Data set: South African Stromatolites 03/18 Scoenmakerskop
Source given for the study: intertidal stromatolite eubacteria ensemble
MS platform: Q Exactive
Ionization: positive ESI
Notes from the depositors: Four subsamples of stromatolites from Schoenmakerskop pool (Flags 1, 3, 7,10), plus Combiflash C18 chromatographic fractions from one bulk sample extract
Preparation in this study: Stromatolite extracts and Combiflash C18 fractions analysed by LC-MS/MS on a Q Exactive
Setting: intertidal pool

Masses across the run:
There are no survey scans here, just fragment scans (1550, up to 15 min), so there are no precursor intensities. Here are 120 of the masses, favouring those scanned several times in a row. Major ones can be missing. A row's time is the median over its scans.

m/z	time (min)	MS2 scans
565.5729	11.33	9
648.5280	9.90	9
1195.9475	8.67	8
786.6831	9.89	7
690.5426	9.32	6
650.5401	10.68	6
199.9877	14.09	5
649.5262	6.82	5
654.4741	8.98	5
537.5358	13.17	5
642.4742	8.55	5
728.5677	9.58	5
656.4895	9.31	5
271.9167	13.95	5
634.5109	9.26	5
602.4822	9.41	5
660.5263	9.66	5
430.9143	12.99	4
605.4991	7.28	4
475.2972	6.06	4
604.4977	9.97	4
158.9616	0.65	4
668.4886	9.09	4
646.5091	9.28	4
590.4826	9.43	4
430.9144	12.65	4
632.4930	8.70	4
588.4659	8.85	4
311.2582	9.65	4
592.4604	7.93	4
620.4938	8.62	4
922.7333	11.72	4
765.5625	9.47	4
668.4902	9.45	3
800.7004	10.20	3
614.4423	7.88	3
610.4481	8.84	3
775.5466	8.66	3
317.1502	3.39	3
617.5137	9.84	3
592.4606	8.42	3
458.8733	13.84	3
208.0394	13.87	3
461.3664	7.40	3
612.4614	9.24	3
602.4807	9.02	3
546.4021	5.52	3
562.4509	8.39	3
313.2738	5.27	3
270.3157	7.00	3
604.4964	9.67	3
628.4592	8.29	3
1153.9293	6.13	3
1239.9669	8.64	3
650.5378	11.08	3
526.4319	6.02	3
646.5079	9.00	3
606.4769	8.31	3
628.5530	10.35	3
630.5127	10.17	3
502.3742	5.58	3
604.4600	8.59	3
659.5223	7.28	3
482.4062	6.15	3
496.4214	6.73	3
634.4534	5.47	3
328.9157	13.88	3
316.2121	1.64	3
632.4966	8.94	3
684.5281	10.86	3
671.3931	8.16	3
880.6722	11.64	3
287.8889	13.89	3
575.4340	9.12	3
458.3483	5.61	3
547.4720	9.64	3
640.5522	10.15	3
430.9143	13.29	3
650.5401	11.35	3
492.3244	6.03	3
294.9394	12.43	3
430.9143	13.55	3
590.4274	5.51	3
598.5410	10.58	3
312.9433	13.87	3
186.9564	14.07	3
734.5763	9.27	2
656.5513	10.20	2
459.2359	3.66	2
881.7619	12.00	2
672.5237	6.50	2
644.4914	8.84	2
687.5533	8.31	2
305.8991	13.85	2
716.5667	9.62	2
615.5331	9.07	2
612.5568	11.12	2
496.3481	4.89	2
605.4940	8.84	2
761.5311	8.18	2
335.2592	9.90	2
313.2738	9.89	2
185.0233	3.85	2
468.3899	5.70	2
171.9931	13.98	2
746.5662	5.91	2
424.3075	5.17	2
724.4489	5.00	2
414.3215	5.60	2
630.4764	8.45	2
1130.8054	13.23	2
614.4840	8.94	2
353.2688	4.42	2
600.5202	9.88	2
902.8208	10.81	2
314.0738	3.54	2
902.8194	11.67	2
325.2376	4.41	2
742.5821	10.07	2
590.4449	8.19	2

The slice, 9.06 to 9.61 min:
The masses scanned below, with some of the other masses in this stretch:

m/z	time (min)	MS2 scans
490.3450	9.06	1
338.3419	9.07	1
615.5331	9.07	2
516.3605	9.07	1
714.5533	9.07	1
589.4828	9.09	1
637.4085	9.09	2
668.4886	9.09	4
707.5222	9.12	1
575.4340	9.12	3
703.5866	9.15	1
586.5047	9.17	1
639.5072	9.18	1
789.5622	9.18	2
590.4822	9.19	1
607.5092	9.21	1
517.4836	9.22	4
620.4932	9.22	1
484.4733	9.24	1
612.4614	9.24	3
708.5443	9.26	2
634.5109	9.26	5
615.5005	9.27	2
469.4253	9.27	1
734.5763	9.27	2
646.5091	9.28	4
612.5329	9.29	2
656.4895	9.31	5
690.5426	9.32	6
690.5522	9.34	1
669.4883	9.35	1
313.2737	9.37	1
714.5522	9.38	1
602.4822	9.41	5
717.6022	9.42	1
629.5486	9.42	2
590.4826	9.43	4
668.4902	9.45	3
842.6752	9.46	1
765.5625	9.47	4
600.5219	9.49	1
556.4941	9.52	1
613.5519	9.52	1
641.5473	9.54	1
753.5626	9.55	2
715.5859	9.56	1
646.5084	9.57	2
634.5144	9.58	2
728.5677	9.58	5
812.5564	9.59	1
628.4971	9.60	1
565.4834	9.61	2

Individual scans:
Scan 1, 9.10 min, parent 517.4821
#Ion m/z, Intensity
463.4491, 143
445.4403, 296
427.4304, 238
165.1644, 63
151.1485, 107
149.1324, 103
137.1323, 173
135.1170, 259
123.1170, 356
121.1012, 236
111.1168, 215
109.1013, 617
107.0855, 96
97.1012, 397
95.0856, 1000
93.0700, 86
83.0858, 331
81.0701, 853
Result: Ion C31H65O5+, likely [M+H]+ of C31H64O5; structure open. (p = 0.97).
Assigned peaks: 445.4403 C31H57O+; 427.4304 C31H55+; 165.1644 C12H21+; 151.1485 C11H19+; 149.1324 C11H17+; 137.1323 C10H17+; 135.1170 C10H15+; 111.1168 C8H15+; 109.1013 C8H13+; 107.0855 C8H11+; 97.1012 C7H13+; 95.0856 C7H11+; 93.0700 C7H9+; 83.0858 C6H11+; 81.0701 C6H9+

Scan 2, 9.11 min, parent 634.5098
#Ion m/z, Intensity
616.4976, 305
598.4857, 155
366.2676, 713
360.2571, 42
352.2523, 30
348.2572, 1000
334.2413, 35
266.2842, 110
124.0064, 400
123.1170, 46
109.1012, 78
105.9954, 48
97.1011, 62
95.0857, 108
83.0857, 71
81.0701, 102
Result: Ion formula probably C35H72NO6S+. (p = 0.58). Likely class: Fatty Acyls.
Assigned peaks: 616.4976 C35H70NO5S+; 598.4857 C35H68NO4S+; 366.2676 C18H40NO4S+; 360.2571 C19H38NO3S+; 348.2572 C18H38NO3S+; 266.2842 C18H36N+; 124.0064 C2H6NO3S+; 109.1012 C8H13+; 105.9954 C2H4NO2S+; 97.1011 C7H13+; 95.0857 C7H11+; 83.0857 C6H11+; 81.0701 C6H9+

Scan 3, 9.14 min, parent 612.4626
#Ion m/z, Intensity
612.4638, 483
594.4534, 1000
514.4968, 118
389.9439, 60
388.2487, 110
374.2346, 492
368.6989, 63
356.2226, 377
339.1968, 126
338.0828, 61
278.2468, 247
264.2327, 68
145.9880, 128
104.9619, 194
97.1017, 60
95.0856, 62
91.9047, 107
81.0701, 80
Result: Ion C33H67NNaO5S+, likely [M+Na]+ of C33H67NO5S; structure open. (p = 0.91). Likely class: Fatty Acyls. This ion alone may not settle the call.
Assigned peaks: 612.4638 precursor; 594.4534 C33H65NNaO4S+; 514.4968 C33H65NNaO+; 388.2487 C18H39NNaO4S+; 374.2346 C17H37NNaO4S+; 356.2226 C17H35NNaO3S+; 339.1968 C17H32NaO3S+; 278.2468 C16H33NNaO+; 264.2327 C17H30NO+; 145.9880 C2H5NNaO3S+; 104.9619 H2NaO3S+; 97.1017 C7H13+; 95.0856 C7H11+; 81.0701 C6H9+

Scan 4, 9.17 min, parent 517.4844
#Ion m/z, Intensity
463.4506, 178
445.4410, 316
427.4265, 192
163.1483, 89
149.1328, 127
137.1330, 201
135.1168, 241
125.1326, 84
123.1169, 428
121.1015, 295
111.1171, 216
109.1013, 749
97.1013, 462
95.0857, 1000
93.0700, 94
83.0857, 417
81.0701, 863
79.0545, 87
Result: Ion C31H65O5+, likely [M+H]+ of C31H64O5; structure open. (p = 0.97). Likely class: Fatty Acyls.
Assigned peaks: 463.4506 C31H59O2+; 445.4410 C31H57O+; 163.1483 C12H19+; 149.1328 C11H17+; 137.1330 C10H17+; 135.1168 C10H15+; 125.1326 C9H17+; 111.1171 C8H15+; 109.1013 C8H13+; 97.1013 C7H13+; 95.0857 C7H11+; 93.0700 C7H9+; 83.0857 C6H11+; 81.0701 C6H9+; 79.0545 C6H7+

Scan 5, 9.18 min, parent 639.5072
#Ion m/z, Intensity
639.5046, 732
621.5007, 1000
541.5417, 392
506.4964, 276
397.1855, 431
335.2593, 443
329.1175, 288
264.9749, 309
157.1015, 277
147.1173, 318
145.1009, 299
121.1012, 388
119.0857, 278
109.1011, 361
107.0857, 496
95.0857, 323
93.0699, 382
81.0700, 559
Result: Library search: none. No formula scored well. Small ions: 157.1015 C12H13+, 147.1173 C11H15+, 145.1009 C11H13+, 119.0857 C9H11+, 109.1011 C8H13+, 107.0857 C8H11+, 95.0857 C7H11+, 93.0699 C7H9+, 81.0700 C6H9+.

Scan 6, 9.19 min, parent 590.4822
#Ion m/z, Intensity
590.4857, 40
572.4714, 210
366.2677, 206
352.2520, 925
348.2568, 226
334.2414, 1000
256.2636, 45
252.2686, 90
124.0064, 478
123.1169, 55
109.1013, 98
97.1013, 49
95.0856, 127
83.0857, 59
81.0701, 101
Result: [M+H]+ of C33H67NO5S; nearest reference C(CCC)CCCCCCCCCCCC(O)C(CS(=O)(=O)O)NC(=O)CCCCCCCCCCCCCC, or a close isomer. Chain, branch and double-bond positions are not determined.
Assigned peaks: 590.4857 precursor; 572.4714 C33H66NO4S+; 366.2677 C18H40NO4S+; 352.2520 C17H38NO4S+; 348.2568 C18H38NO3S+; 334.2414 C17H36NO3S+; 256.2636 C16H34NO+; 252.2686 C17H34N+; 124.0064 C2H6NO3S+; 109.1013 C8H13+; 95.0856 C7H11+; 81.0701 C6H9+

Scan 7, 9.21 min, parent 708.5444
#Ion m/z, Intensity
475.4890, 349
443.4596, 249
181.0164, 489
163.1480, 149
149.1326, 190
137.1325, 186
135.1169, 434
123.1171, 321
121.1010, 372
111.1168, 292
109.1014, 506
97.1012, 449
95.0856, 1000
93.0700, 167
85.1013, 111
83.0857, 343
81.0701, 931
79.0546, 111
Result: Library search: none. No formula scored well. Small ions: 163.1480 C12H19+, 149.1326 C11H17+, 137.1325 C10H17+, 135.1169 C10H15+, 111.1168 C8H15+, 109.1014 C8H13+, 97.1012 C7H13+, 95.0856 C7H11+, 93.0700 C7H9+, 85.1013 C6H13+, 83.0857 C6H11+, 81.0701 C6H9+, 79.0546 C6H7+.

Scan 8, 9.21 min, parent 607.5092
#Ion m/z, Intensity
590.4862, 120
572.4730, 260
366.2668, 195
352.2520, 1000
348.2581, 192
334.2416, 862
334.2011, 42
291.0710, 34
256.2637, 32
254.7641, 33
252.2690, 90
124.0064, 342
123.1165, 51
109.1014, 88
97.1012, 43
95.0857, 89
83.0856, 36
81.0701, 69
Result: Comes out with scan 6, and together they fit one molecule, C33H67NO5S, as [M+H]+ there and [M+NH4]+ here. That would make the ion C33H71N2O5S+.
Assigned peaks: 572.4730 C33H66NO4S+; 366.2668 C18H40NO4S+; 352.2520 C17H38NO4S+; 348.2581 C18H38NO3S+; 334.2416 C17H36NO3S+; 252.2690 C17H34N+; 124.0064 C2H6NO3S+; 109.1014 C8H13+; 97.1012 C7H13+; 95.0857 C7H11+; 81.0701 C6H9+
Possible structures for C33H67NO5S [M+NH4]+ (probability): 2-(hexadecanoylamino)-3-hydroxyheptadecane-1-sulfonic acid, CCCCCCCCCCCCCCCC(=O)NC(CS(=O)(=O)O)C(O)CCCCCCCCCCCCCC (0.44); CC(C)CCCCCCCCCCCCC(=O)NC(CS(=O)(=O)O)C(O)CCCCCCCCCCCC(C)C (in silico) (0.04); something else (0.52)

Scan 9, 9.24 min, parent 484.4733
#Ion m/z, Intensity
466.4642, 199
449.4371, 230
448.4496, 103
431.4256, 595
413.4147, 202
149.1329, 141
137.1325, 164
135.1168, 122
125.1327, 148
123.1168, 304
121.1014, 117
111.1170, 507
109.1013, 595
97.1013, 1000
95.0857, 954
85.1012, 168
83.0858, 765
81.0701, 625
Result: Ion formula C30H62NO3+; adduct and structure open. (p = 0.99).
Assigned peaks: 466.4642 C30H60NO2+; 449.4371 C30H57O2+; 431.4256 C30H55O+; 413.4147 C30H53+; 149.1329 C11H17+; 137.1325 C10H17+; 135.1168 C10H15+; 125.1327 C9H17+; 111.1170 C8H15+; 109.1013 C8H13+; 97.1013 C7H13+; 95.0857 C7H11+; 85.1012 C6H13+; 83.0858 C6H11+; 81.0701 C6H9+

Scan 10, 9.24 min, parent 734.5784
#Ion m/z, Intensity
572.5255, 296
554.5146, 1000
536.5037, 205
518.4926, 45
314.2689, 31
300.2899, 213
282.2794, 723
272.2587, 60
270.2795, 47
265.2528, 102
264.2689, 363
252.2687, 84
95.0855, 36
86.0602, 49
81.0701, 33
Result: Ion C40H80NO10+, likely [M+H]+ of C40H79NO10; structure open. (p = 0.99).
Assigned peaks: 572.5255 C34H70NO5+; 554.5146 C34H68NO4+; 536.5037 C34H66NO3+; 300.2899 C18H38NO2+; 282.2794 C18H36NO+; 272.2587 C16H34NO2+; 270.2795 C17H36NO+; 265.2528 C18H33O+; 264.2689 C18H34N+; 252.2687 C17H34N+; 86.0602 C4H8NO+

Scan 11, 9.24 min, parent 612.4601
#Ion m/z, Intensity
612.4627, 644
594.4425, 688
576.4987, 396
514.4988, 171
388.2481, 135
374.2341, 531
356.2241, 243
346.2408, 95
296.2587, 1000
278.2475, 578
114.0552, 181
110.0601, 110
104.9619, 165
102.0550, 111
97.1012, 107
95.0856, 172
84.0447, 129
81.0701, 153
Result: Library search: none. No formula scored well. Small ions: 114.0552 C5H8NO2+, 110.0601 C6H8NO+, 102.0550 C4H8NO2+, 97.1012 C7H13+, 95.0856 C7H11+, 84.0447 C4H6NO+, 81.0701 C6H9+.

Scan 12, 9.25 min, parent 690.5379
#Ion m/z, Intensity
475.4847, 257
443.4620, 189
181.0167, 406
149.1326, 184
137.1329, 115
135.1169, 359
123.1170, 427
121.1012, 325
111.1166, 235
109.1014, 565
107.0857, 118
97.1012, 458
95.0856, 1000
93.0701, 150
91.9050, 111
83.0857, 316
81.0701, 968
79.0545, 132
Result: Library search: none. No formula scored well. Small ions: 149.1326 C11H17+, 137.1329 C10H17+, 135.1169 C10H15+, 111.1166 C8H15+, 109.1014 C8H13+, 107.0857 C8H11+, 97.1012 C7H13+, 95.0856 C7H11+, 93.0701 C7H9+, 83.0857 C6H11+, 81.0701 C6H9+, 79.0545 C6H7+.

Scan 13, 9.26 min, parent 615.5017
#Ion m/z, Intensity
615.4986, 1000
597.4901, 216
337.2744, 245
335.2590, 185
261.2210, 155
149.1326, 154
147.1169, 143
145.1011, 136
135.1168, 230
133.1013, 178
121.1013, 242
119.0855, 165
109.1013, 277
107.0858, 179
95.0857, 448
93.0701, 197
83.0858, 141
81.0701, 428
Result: Ion C39H67O5+, likely [M+H]+ of C39H66O5; structure open. (p = 0.95). Likely class: Glycerolipids.
Assigned peaks: 615.4986 precursor; 597.4901 C39H65O4+; 337.2744 C21H37O3+; 335.2590 C21H35O3+; 261.2210 C18H29O+; 149.1326 C11H17+; 147.1169 C11H15+; 145.1011 C11H13+; 135.1168 C10H15+; 133.1013 C10H13+; 119.0855 C9H11+; 109.1013 C8H13+; 107.0858 C8H11+; 95.0857 C7H11+; 93.0701 C7H9+; 83.0858 C6H11+; 81.0701 C6H9+

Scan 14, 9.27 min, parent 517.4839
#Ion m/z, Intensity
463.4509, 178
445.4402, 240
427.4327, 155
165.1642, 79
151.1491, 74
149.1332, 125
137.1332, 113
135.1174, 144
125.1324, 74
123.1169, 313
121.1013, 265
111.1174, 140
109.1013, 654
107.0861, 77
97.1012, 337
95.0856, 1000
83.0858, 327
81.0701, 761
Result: Ion C31H65O5+, likely [M+H]+ of C31H64O5; structure open. (p = 0.97). Likely class: Fatty Acyls.
Assigned peaks: 463.4509 C31H59O2+; 445.4402 C31H57O+; 165.1642 C12H21+; 151.1491 C11H19+; 149.1332 C11H17+; 137.1332 C10H17+; 135.1174 C10H15+; 125.1324 C9H17+; 111.1174 C8H15+; 109.1013 C8H13+; 107.0861 C8H11+; 97.1012 C7H13+; 95.0856 C7H11+; 83.0858 C6H11+; 81.0701 C6H9+

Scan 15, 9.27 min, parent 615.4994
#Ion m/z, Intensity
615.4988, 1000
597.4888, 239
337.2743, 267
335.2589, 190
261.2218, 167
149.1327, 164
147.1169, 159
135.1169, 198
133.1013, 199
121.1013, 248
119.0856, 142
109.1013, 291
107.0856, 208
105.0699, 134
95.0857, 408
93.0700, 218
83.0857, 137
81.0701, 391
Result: Ion formula C39H67O5+; adduct and structure open. (p = 0.99). Likely class: Glycerolipids.
Assigned peaks: 615.4988 precursor; 597.4888 C39H65O4+; 337.2743 C21H37O3+; 335.2589 C21H35O3+; 261.2218 C18H29O+; 149.1327 C11H17+; 147.1169 C11H15+; 135.1169 C10H15+; 133.1013 C10H13+; 119.0856 C9H11+; 109.1013 C8H13+; 107.0856 C8H11+; 105.0699 C8H9+; 95.0857 C7H11+; 93.0700 C7H9+; 83.0857 C6H11+; 81.0701 C6H9+

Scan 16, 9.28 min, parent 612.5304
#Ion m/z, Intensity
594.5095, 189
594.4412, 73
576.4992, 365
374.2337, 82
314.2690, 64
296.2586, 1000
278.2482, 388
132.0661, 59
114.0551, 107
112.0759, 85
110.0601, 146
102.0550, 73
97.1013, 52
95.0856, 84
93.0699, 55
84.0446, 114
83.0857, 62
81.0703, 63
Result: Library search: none. No formula scored well. Small ions: 132.0661 C5H10NO3+, 114.0551 C5H8NO2+, 112.0759 C6H10NO+, 110.0601 C6H8NO+, 102.0550 C4H8NO2+, 97.1013 C7H13+, 95.0856 C7H11+, 93.0699 C7H9+, 84.0446 C4H6NO+, 83.0857 C6H11+, 81.0703 C6H9+.

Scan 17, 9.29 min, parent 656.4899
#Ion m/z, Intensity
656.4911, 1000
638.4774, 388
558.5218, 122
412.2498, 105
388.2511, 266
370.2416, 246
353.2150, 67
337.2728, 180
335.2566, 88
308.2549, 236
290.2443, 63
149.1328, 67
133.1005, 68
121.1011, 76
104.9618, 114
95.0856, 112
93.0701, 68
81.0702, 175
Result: Ion C35H71NNaO6S+, likely [M+Na]+ of C35H71NO6S; structure open. (p = 0.75).
Assigned peaks: 656.4911 precursor; 638.4774 C35H69NNaO5S+; 558.5218 C35H69NNaO2+; 412.2498 C20H39NNaO4S+; 353.2150 C20H33O3S+; 335.2566 C19H36NaO3+; 149.1328 C11H17+; 133.1005 C10H13+; 104.9618 H2NaO3S+; 95.0856 C7H11+; 93.0701 C7H9+; 81.0702 C6H9+

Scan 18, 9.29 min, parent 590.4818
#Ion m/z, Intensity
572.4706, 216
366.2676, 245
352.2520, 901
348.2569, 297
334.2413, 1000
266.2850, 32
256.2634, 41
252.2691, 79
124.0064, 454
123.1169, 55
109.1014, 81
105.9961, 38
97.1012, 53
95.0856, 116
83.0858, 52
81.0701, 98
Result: C33H67NO5S, [M+H]+: CCCCCCCCCCCCCCCC(O)C(CS(=O)(=O)O)NC(=O)CCCCCCCCCCCCCC or an isomer (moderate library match). The spectrum does not place double bonds or branches.
Assigned peaks: 572.4706 C33H66NO4S+; 366.2676 C18H40NO4S+; 352.2520 C17H38NO4S+; 348.2569 C18H38NO3S+; 334.2413 C17H36NO3S+; 256.2634 C16H34NO+; 252.2691 C17H34N+; 124.0064 C2H6NO3S+; 109.1014 C8H13+; 95.0856 C7H11+; 81.0701 C6H9+

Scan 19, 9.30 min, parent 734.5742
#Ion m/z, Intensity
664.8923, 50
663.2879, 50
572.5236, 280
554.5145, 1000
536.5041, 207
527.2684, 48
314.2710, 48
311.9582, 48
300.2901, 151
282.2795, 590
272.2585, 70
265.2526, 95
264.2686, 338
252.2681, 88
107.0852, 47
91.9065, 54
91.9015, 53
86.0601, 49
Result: Ion C40H80NO10+, likely [M+H]+ of C40H79NO10; structure open. (p = 0.98). Likely class: Sphingolipids.
Assigned peaks: 572.5236 C34H70NO5+; 554.5145 C34H68NO4+; 536.5041 C34H66NO3+; 300.2901 C18H38NO2+; 282.2795 C18H36NO+; 272.2585 C16H34NO2+; 265.2526 C18H33O+; 264.2686 C18H34N+; 252.2681 C17H34N+; 107.0852 C8H11+; 86.0601 C4H8NO+

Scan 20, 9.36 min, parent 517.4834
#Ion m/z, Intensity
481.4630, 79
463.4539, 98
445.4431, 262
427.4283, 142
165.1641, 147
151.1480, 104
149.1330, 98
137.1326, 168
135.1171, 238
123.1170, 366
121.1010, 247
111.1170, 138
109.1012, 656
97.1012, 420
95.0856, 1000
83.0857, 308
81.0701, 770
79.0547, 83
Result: Ion C31H65O5+, likely [M+H]+ of C31H64O5; structure open. (p = 0.97). Likely class: Fatty Acyls.
Assigned peaks: 481.4630 C31H61O3+; 165.1641 C12H21+; 151.1480 C11H19+; 149.1330 C11H17+; 137.1326 C10H17+; 135.1171 C10H15+; 111.1170 C8H15+; 109.1012 C8H13+; 97.1012 C7H13+; 95.0856 C7H11+; 83.0857 C6H11+; 81.0701 C6H9+; 79.0547 C6H7+

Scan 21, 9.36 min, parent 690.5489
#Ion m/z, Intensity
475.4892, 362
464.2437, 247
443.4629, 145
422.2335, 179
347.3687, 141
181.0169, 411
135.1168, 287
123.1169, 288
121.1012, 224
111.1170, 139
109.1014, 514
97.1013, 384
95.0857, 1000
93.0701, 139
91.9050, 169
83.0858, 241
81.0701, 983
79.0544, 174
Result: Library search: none. No formula scored well. Small ions: 135.1168 C10H15+, 111.1170 C8H15+, 109.1014 C8H13+, 97.1013 C7H13+, 95.0857 C7H11+, 93.0701 C7H9+, 83.0858 C6H11+, 81.0701 C6H9+, 79.0544 C6H7+.

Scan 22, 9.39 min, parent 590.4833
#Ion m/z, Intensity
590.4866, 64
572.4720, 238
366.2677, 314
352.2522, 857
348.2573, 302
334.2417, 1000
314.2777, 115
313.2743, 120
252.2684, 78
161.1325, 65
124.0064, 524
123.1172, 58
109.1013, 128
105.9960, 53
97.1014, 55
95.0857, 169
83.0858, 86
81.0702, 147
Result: [M+H]+ of C33H67NO5S; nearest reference CCCCCCCCCCCCCCCC(O)C(CS(=O)(=O)O)NC(=O)CCCCCCCCCCCCCC, or a close isomer. Chain, branch and double-bond positions are not determined.
Assigned peaks: 590.4866 precursor; 572.4720 C33H66NO4S+; 366.2677 C18H40NO4S+; 352.2522 C17H38NO4S+; 348.2573 C18H38NO3S+; 334.2417 C17H36NO3S+; 252.2684 C17H34N+; 124.0064 C2H6NO3S+; 109.1013 C8H13+; 95.0857 C7H11+; 81.0702 C6H9+

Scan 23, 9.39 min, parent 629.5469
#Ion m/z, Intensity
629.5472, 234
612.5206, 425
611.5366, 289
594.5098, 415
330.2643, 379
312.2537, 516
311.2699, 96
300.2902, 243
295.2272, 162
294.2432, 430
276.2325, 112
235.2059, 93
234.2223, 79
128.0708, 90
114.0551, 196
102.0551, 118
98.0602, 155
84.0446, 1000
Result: Ion C36H73N2O6+, likely [M+H]+ of C36H72N2O6; structure open. (p = 0.76).
Assigned peaks: 629.5472 precursor; 612.5206 C36H70NO6+; 611.5366 C36H71N2O5+; 594.5098 C36H68NO5+; 330.2643 C18H36NO4+; 312.2537 C18H34NO3+; 311.2699 C18H35N2O2+; 300.2902 C18H38NO2+; 295.2272 C18H31O3+; 294.2432 C18H32NO2+; 276.2325 C18H30NO+; 235.2059 C16H27O+; 234.2223 C16H28N+; 128.0708 C6H10NO2+; 114.0551 C5H8NO2+; 102.0551 C4H8NO2+; 98.0602 C5H8NO+; 84.0446 C4H6NO+

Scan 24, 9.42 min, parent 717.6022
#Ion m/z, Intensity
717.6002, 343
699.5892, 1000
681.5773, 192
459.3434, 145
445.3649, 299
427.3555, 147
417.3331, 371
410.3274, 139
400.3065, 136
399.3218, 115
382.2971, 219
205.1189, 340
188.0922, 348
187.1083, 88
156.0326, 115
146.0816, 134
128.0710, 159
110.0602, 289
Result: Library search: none. Ranked ion formulas (unconfirmed): C40H81N2O8+ 0.62. Top candidate: [M+H]+ of C40H80N2O8. Assuming C40H81N2O8+: fragments: 699.5892 C40H79N2O7+, 681.5773 C40H77N2O6+, 459.3434 C24H47N2O6+, 445.3649 C24H49N2O5+, 417.3331 C22H45N2O5+, 400.3065 C22H42NO5+, 399.3218 C22H43N2O4+, 382.2971 C22H40NO4+, 205.1189 C8H17N2O4+, 188.0922 C8H14NO4+, 187.1083 C8H15N2O3+, 146.0816 C6H12NO3+, 128.0710 C6H10NO2+, 110.0602 C6H8NO+.

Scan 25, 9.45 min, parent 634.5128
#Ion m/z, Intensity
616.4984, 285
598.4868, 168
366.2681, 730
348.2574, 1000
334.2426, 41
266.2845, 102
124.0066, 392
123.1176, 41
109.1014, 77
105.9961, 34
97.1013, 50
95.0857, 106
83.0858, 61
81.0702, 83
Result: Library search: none. No formula scored well. Small ions: 109.1014 C8H13+, 95.0857 C7H11+, 83.0858 C6H11+, 81.0702 C6H9+.

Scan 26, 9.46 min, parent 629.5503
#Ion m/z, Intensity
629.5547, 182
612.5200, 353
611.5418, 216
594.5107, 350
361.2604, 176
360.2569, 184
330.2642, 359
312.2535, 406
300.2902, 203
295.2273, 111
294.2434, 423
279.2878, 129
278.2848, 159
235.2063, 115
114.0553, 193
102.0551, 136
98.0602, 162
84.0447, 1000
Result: Ion C36H73N2O6+, likely [M+H]+ of C36H72N2O6; structure open. (p = 0.75).
Assigned peaks: 612.5200 C36H70NO6+; 594.5107 C36H68NO5+; 330.2642 C18H36NO4+; 312.2535 C18H34NO3+; 300.2902 C18H38NO2+; 295.2273 C18H31O3+; 294.2434 C18H32NO2+; 278.2848 C19H36N+; 235.2063 C16H27O+; 114.0553 C5H8NO2+; 102.0551 C4H8NO2+; 98.0602 C5H8NO+; 84.0447 C4H6NO+

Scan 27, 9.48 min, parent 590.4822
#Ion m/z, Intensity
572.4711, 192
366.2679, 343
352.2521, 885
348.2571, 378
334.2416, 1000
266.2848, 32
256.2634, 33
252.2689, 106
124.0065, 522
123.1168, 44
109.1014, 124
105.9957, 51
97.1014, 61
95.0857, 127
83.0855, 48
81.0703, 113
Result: [M+H]+ of C33H67NO5S; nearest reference C(CCCCCCCCCCC)CCCC(O)C(CS(=O)(=O)O)NC(=O)CCCCCCCCCCCCCC, or a close isomer. Chain, branch and double-bond positions are not determined.
Assigned peaks: 572.4711 C33H66NO4S+; 366.2679 C18H40NO4S+; 352.2521 C17H38NO4S+; 348.2571 C18H38NO3S+; 334.2416 C17H36NO3S+; 256.2634 C16H34NO+; 252.2689 C17H34N+; 124.0065 C2H6NO3S+; 109.1014 C8H13+; 95.0857 C7H11+; 81.0703 C6H9+

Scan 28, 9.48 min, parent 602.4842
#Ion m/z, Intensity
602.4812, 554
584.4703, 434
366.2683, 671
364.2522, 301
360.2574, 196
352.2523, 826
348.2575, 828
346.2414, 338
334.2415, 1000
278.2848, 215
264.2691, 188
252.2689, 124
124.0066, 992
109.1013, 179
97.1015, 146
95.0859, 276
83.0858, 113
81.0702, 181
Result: [M+H]+ of C34H67NO5S; a weak lead is CCCCCCCC=CCCCCCCCC(=O)NC(CS(=O)(=O)O)C(O)CCCCCCCCCCCCCC or something close to it. (p = 0.51). Likely class: Fatty Acyls.
Assigned peaks: 602.4812 precursor; 584.4703 C34H66NO4S+; 366.2683 C18H40NO4S+; 364.2522 C18H38NO4S+; 360.2574 C19H38NO3S+; 352.2523 C17H38NO4S+; 348.2575 C18H38NO3S+; 346.2414 C18H36NO3S+; 334.2415 C17H36NO3S+; 278.2848 C19H36N+; 264.2691 C18H34N+; 252.2689 C17H34N+; 124.0066 C2H6NO3S+; 109.1013 C8H13+; 97.1015 C7H13+; 95.0859 C7H11+; 83.0858 C6H11+; 81.0702 C6H9+
Possible structures (probability): CCCCCCCC=CCCCCCCCC(=O)NC(CS(=O)(=O)O)C(O)CCCCCCCCCCCCCC as [M+H]+ (0.26); Sulfobacin A, CC(C)CCCCCCCCCCCC(O)CC(=O)NC(CS(=O)(=O)O)C(O)CCCCCCCCCCCC(C)C as [M+H-H2O]+ (0.07); something else (0.67)

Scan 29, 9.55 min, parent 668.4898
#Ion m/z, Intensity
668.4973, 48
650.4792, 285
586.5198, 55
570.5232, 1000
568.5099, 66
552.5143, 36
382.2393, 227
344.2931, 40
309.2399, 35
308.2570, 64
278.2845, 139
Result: Ion C36H71NNaO6S+, likely [M+Na]+ of C36H71NO6S; structure open. (p = 0.83). Likely class: Fatty Acyls. This ion alone may not settle the call.
Assigned peaks: 668.4973 precursor; 650.4792 C36H69NNaO5S+; 586.5198 C36H69NNaO3+; 570.5232 C36H69NNaO2+; 382.2393 C19H37NNaO3S+; 308.2570 C17H35NNaO2+; 278.2845 C19H36N+

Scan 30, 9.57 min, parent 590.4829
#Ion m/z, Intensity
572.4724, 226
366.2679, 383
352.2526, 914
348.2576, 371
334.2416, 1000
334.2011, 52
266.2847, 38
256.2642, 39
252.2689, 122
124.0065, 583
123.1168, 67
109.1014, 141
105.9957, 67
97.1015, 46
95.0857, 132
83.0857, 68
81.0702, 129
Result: Level 3: C33H67NO5S | [M+H]+ | CCCCCCCCCCCCCCCC(O)C(CS(=O)(=O)O)NC(=O)CCCCCCCCCCCCCC or isomer Chain isomers are possible.
Assigned peaks: 572.4724 C33H66NO4S+; 366.2679 C18H40NO4S+; 352.2526 C17H38NO4S+; 348.2576 C18H38NO3S+; 334.2416 C17H36NO3S+; 256.2642 C16H34NO+; 252.2689 C17H34N+; 124.0065 C2H6NO3S+; 109.1014 C8H13+; 95.0857 C7H11+; 81.0702 C6H9+

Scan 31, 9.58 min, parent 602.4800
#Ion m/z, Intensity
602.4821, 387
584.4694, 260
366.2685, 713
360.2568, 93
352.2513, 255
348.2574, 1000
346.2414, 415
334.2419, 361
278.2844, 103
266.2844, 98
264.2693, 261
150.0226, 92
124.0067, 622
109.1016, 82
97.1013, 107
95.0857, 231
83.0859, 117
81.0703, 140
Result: Ion C34H68NO5S+, likely [M+H]+ of C34H67NO5S; structure open. (p = 0.79). Likely class: Fatty Acyls.
Assigned peaks: 602.4821 precursor; 584.4694 C34H66NO4S+; 366.2685 C18H40NO4S+; 360.2568 C19H38NO3S+; 352.2513 C17H38NO4S+; 348.2574 C18H38NO3S+; 346.2414 C18H36NO3S+; 334.2419 C17H36NO3S+; 278.2844 C19H36N+; 266.2844 C18H36N+; 264.2693 C18H34N+; 150.0226 C4H8NO3S+; 124.0067 C2H6NO3S+; 109.1016 C8H13+; 97.1013 C7H13+; 95.0857 C7H11+; 83.0859 C6H11+; 81.0703 C6H9+
Possible structures for C34H67NO5S [M+H]+ (probability): CCCCCCC=CCCCCCCCC(=O)NC(CS(=O)(=O)O)C(O)CCCCCCCCCCCCCCC (0.07); CCCCCCCC=CCCCCCCCC(=O)NC(CS(=O)(=O)O)C(O)CCCCCCCCCCCCCC (0.06); something else (0.87)

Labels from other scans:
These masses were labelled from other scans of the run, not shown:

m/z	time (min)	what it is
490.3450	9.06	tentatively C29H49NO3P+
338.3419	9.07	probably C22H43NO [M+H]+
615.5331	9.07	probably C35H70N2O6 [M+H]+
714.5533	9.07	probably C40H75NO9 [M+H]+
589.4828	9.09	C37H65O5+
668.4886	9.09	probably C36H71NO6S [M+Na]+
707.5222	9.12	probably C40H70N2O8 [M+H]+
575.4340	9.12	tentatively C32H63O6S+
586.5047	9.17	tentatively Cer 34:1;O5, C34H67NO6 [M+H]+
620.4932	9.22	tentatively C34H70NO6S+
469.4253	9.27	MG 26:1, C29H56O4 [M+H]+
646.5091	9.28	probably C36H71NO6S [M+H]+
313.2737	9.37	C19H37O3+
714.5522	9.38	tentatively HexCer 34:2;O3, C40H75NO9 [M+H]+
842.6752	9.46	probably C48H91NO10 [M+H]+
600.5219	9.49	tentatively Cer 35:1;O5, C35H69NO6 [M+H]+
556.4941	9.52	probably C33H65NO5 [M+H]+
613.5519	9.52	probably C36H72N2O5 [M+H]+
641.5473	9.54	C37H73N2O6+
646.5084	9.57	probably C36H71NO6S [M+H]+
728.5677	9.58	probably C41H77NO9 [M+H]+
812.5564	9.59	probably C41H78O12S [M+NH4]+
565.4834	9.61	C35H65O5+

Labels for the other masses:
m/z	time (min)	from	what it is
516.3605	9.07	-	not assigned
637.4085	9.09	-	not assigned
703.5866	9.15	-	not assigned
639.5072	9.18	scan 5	not assigned
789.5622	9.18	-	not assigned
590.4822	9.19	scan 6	tentatively CCCCCCCCCCCCCCCC(O)C(CS(=O)(=O)O)NC(=O)CCCCCCCCCCCCCC or an isomer, C33H67NO5S [M+H]+
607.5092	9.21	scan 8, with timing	probably [M+NH4]+ of the molecule that gives 590.4822 (C33H67NO5S)
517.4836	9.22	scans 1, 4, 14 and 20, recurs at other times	probably C31H64O5 [M+H]+ (perhaps background, or a peak's tail)
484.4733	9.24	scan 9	C30H62NO3+
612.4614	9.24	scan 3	probably C33H67NO5S [M+Na]+
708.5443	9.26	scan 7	not assigned
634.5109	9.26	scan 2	tentatively C35H72NO6S+
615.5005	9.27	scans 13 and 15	probably C39H66O5 [M+H]+
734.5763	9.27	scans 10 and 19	probably C40H79NO10 [M+H]+
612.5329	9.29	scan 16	not assigned
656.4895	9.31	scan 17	probably C35H71NO6S [M+Na]+
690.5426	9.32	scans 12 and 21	not assigned
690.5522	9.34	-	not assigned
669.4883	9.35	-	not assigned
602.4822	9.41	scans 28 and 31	tentatively CCCCCCCC=CCCCCCCCC(=O)NC(CS(=O)(=O)O)C(O)CCCCCCCCCCCCCC or an isomer, C34H67NO5S [M+H]+
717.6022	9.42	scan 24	not assigned
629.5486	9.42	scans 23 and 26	probably C36H72N2O6 [M+H]+
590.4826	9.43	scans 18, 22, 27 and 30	tentatively CCCCCCCCCCCCCCCC(O)C(CS(=O)(=O)O)NC(=O)CCCCCCCCCCCCCC or an isomer, C33H67NO5S [M+H]+
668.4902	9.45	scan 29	probably C36H71NO6S [M+Na]+
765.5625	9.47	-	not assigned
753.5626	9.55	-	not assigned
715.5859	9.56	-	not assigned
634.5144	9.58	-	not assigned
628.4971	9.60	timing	probably [M+H-H2O]+ of the molecule that gives 646.5084 (C36H71NO6S)

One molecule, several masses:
- At 9.19 min, 2 masses probably come from one molecule, tentatively CCCCCCCCCCCCCCCC(O)C(CS(=O)(=O)O)NC(=O)CCCCCCCCCCCCCC or an isomer (C33H67NO5S): 590.4822 [M+H]+ and 607.5092 [M+NH4]+.
- At 9.57 min, 2 masses probably come from one molecule, C36H71NO6S: 646.5084 [M+H]+ and 628.4971 [M+H-H2O]+.